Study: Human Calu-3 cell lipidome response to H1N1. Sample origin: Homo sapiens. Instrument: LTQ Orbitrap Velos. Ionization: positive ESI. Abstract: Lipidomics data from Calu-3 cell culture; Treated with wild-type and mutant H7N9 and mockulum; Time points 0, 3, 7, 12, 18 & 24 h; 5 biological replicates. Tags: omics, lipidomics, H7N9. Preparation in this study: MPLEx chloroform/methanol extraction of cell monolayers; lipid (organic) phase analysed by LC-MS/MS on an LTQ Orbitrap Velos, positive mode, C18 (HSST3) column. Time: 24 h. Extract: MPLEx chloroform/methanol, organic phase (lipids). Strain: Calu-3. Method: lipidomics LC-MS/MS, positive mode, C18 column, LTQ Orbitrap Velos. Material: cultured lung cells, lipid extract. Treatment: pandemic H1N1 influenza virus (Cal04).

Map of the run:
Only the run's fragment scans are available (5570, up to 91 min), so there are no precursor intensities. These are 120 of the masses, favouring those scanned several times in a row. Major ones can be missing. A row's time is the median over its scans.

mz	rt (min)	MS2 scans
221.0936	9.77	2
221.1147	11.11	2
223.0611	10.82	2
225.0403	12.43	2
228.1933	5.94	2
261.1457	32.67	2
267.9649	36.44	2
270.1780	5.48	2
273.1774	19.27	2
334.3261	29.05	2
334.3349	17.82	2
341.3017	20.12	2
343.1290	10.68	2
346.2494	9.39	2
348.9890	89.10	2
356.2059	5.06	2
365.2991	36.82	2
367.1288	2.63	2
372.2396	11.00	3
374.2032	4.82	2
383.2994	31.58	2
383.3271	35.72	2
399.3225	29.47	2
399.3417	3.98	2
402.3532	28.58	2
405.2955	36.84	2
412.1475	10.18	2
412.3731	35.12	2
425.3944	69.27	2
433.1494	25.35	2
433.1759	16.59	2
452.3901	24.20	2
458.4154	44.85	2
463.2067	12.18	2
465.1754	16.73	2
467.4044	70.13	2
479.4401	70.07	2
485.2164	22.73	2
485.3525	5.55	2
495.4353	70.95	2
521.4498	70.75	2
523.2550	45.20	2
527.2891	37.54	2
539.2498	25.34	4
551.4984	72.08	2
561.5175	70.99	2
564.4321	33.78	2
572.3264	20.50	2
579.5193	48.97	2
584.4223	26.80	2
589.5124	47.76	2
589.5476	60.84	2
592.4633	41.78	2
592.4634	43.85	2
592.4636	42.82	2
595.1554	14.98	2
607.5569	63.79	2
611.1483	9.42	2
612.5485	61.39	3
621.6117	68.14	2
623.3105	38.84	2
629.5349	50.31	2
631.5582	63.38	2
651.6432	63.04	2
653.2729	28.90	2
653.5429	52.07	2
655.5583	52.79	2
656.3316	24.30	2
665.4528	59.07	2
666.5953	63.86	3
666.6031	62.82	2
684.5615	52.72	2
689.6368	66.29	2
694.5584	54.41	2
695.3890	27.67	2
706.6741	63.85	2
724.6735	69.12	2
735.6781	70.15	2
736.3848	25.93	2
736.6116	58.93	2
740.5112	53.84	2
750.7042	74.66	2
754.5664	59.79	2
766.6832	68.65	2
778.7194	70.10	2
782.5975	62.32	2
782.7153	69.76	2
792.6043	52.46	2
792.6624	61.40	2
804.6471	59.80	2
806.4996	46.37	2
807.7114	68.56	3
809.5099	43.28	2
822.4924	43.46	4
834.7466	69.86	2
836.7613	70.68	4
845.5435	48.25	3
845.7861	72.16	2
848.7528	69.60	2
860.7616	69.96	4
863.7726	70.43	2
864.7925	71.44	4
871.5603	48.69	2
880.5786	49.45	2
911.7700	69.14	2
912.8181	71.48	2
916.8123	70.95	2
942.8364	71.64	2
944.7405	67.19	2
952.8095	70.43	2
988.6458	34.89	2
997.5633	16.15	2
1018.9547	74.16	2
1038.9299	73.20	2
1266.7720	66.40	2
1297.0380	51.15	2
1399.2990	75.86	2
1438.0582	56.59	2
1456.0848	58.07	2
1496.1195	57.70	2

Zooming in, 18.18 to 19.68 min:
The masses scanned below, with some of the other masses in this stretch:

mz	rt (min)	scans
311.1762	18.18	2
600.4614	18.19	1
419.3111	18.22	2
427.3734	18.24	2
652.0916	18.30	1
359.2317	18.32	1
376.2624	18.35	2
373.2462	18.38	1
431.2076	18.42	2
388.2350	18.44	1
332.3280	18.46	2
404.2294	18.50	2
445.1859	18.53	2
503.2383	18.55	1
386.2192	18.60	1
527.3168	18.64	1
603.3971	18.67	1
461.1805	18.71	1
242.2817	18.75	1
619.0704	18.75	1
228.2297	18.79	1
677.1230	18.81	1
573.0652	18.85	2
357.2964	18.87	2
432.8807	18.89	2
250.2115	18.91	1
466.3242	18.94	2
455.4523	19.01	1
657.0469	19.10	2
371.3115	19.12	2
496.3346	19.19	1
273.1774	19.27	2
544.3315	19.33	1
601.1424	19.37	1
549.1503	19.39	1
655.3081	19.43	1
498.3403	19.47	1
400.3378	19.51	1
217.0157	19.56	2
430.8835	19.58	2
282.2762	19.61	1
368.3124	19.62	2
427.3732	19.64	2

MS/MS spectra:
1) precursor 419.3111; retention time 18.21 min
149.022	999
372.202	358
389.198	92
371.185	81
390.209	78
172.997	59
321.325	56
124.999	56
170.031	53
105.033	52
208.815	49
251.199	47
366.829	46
Ion C26H43O4+, likely [M+H]+ of C26H42O4; structure open. (p = 0.76). Class: Benzene and substituted derivatives. This scan alone may not settle the call.
Possible structures for C26H42O4 [M+H]+ (probability):
Diisononyl phthalate, CC(C)CCCCCCOC(=O)c1ccccc1C(=O)OCCCCCCC(C)C 0.11
Octyl decyl phthalate, CCCCCCCCCCOC(=O)c1ccccc1C(=O)OCCCCCCCC 0.03
not listed 0.86

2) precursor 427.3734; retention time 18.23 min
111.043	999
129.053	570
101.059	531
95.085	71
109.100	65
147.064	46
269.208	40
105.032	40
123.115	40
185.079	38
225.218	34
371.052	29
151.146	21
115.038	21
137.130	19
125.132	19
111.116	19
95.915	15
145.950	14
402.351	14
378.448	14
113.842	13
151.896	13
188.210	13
Peaks explained: 129.053 C6H9O3+, 111.043 C6H7O2+. Ion C26H51O4+, likely [M+H]+ of C26H50O4; structure open. (p = 0.98).
Possible structures for C26H50O4 [M+H]+ (probability):
bis(8-methylnonyl) hexanedioate, CC(C)CCCCCCCOC(=O)CCCCC(=O)OCCCCCCCC(C)C 0.21
didecyl hexanedioate, CCCCCCCCCCOC(=O)CCCCC(=O)OCCCCCCCCCC 0.08
bis(5-methyl-2-propan-2-ylhexyl) hexanedioate, CC(C)CCC(COC(=O)CCCCC(=O)OCC(CCC(C)C)C(C)C)C(C)C 0.03
not listed 0.68

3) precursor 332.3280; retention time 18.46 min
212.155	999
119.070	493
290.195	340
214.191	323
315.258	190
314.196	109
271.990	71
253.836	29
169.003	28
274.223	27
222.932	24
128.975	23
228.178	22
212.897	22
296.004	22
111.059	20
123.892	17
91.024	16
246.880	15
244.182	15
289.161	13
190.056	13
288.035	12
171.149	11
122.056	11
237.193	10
Composition C23H42N+; not identified further. This scan alone may not settle the call. Some main peaks are unassigned, so the spectrum may be mixed.

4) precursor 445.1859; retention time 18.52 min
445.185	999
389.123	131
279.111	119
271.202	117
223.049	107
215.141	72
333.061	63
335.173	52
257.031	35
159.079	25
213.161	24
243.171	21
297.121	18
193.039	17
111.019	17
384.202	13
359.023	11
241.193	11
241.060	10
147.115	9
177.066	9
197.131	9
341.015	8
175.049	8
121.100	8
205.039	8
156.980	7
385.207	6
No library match. Formula candidates: C21H35O6P2+, score 0.22. Precursor loses C4H8 to 389.123. By mass alone: 147.115 C11H15+, 121.100 C9H13+.

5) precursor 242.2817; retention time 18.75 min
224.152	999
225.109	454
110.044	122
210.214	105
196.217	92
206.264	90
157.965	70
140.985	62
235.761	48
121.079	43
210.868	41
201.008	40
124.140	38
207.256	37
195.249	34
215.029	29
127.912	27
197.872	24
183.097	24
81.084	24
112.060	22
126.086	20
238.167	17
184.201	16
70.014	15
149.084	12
Best ion formula, uncertain: C16H36N+. Some main peaks are unassigned, so the spectrum may be mixed.

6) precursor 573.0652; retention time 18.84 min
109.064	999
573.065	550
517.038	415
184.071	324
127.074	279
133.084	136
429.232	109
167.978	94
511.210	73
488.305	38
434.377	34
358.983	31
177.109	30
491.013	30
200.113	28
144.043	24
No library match. Formula: undetermined. By mass alone: 133.084 C6H13O3+, 127.074 C7H11O2+, 109.064 C7H9O+.

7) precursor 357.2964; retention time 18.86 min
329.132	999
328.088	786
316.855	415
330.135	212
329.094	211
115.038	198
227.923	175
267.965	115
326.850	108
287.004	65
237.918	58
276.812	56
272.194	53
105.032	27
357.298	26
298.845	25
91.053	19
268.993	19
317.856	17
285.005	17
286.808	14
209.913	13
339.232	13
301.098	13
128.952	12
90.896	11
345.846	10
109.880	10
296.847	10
Ion C21H41O4+, likely [M+H]+ of C21H40O4; structure open. Some main peaks are unassigned, so the spectrum may be mixed.

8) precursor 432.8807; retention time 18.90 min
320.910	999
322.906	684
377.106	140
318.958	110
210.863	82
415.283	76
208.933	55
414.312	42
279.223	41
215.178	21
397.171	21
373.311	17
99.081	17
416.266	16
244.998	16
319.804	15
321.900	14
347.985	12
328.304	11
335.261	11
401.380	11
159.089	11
Likely inorganic or metal-containing ion. (p = 0.80)

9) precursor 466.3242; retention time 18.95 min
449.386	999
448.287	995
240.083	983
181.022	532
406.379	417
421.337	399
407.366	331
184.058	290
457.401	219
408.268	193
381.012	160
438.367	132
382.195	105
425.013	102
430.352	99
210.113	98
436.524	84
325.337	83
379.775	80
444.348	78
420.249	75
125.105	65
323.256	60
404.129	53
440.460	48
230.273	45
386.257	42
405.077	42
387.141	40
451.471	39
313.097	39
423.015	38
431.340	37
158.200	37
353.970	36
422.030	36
Composition C23H49NO6P+; not identified further. This scan alone may not settle the call.

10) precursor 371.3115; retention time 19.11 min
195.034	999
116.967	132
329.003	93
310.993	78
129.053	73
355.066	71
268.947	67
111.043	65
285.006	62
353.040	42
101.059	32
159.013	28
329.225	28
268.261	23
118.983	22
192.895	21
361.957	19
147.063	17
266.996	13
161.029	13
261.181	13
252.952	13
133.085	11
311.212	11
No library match. Formula: undetermined. By mass alone: 129.053 C6H9O3+, 111.043 C6H7O2+.

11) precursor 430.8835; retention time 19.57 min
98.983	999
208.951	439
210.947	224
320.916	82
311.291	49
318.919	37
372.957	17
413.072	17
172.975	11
Likely inorganic or metal-containing ion. (p = 0.80)

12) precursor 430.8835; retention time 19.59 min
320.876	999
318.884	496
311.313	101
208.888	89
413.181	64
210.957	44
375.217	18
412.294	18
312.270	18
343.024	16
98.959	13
Likely inorganic or metal-containing ion. This scan alone may not settle the call. (p = 0.78)

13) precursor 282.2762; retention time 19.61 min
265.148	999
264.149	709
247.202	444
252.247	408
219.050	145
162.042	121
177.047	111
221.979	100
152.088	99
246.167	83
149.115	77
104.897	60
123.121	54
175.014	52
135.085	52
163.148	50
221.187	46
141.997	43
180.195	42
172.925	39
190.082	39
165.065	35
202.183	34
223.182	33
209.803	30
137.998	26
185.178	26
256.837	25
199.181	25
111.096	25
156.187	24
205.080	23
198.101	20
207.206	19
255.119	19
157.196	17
Composition C18H36NO+; not identified further. This scan alone may not settle the call. Some main peaks are unassigned, so the spectrum may be mixed.

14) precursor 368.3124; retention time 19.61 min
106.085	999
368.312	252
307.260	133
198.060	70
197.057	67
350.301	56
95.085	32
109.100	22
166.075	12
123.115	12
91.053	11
Tentatively the lipid FA 18:2 amide of diethanolamine (C22H41NO3, [M+H]+). (p = 0.55)

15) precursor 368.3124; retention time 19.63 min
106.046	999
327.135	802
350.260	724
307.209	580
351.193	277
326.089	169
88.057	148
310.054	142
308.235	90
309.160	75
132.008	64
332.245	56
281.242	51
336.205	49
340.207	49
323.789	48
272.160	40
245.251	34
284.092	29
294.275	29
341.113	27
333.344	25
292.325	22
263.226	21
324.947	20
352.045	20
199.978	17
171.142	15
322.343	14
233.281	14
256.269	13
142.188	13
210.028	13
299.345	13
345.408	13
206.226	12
Composition C22H42NO3+; not identified further. This scan alone may not settle the call. Some main peaks are unassigned, so the spectrum may be mixed.

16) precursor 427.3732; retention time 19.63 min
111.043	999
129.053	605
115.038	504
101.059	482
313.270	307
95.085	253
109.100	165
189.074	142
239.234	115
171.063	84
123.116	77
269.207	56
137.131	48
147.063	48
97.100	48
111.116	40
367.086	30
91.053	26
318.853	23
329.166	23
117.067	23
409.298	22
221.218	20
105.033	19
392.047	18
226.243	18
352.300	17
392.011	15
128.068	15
Ion C26H51O4+, likely [M+H]+ of C26H50O4; structure open. (p = 0.91). Class: Fatty Acyls.
Possible structures for C26H50O4 [M+H]+ (probability):
bis(8-methylnonyl) hexanedioate, CC(C)CCCCCCCOC(=O)CCCCC(=O)OCCCCCCCC(C)C 0.21
didecyl hexanedioate, CCCCCCCCCCOC(=O)CCCCC(=O)OCCCCCCCCCC 0.08
bis(5-methyl-2-propan-2-ylhexyl) hexanedioate, CC(C)CCC(COC(=O)CCCCC(=O)OCC(CCC(C)C)C(C)C)C(C)C 0.03
not listed 0.68

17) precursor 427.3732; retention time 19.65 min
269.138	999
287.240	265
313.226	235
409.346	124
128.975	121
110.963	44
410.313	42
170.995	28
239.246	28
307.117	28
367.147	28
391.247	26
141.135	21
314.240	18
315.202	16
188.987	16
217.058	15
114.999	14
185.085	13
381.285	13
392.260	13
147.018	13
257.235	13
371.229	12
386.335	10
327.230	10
Composition C26H51O4+; not identified further. This scan alone may not settle the call. Some main peaks are unassigned, so the spectrum may be mixed.

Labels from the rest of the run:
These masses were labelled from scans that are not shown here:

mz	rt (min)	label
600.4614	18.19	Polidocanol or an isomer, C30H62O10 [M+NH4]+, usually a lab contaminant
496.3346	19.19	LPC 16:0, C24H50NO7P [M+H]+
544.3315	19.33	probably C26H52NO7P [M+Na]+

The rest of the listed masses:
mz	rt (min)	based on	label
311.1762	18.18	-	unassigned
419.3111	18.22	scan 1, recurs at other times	probably C26H42O4 [M+H]+ (perhaps background, or a peak's tail)
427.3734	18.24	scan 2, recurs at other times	probably C26H50O4 [M+H]+ (perhaps background, or a peak's tail)
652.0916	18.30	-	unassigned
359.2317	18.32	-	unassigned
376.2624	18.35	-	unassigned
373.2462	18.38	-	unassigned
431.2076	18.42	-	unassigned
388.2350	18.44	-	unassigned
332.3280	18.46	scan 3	probably C23H42N+ (the spectrum may be mixed)
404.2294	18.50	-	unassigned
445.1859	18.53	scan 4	unassigned
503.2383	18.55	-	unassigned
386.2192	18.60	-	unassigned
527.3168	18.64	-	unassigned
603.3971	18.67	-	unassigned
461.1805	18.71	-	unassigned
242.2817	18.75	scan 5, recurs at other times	tentatively C16H36N+ (the spectrum may be mixed) (perhaps background, or a peak's tail)
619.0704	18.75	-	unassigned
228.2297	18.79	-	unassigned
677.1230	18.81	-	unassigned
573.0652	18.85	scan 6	unassigned
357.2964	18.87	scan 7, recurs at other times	probably C21H40O4 [M+H]+ (the spectrum may be mixed) (perhaps background, or a peak's tail)
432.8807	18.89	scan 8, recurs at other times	probably an inorganic or metal-containing ion (perhaps background, or a peak's tail)
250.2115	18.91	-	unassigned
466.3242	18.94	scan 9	probably C23H49NO6P+
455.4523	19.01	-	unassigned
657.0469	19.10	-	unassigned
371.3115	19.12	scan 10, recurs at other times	unassigned (perhaps background, or a peak's tail)
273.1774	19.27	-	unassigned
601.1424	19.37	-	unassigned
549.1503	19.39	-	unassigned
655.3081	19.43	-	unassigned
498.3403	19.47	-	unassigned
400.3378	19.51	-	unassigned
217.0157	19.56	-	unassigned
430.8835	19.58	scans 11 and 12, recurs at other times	probably an inorganic or metal-containing ion (perhaps background, or a peak's tail)
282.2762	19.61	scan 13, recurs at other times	probably C18H36NO+ (the spectrum may be mixed) (perhaps background, or a peak's tail)
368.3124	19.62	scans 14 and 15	tentatively FA 18:2 amide of diethanolamine, C22H41NO3 [M+H]+, usually a lab contaminant
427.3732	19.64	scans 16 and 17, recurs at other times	probably C26H50O4 [M+H]+ (perhaps background, or a peak's tail)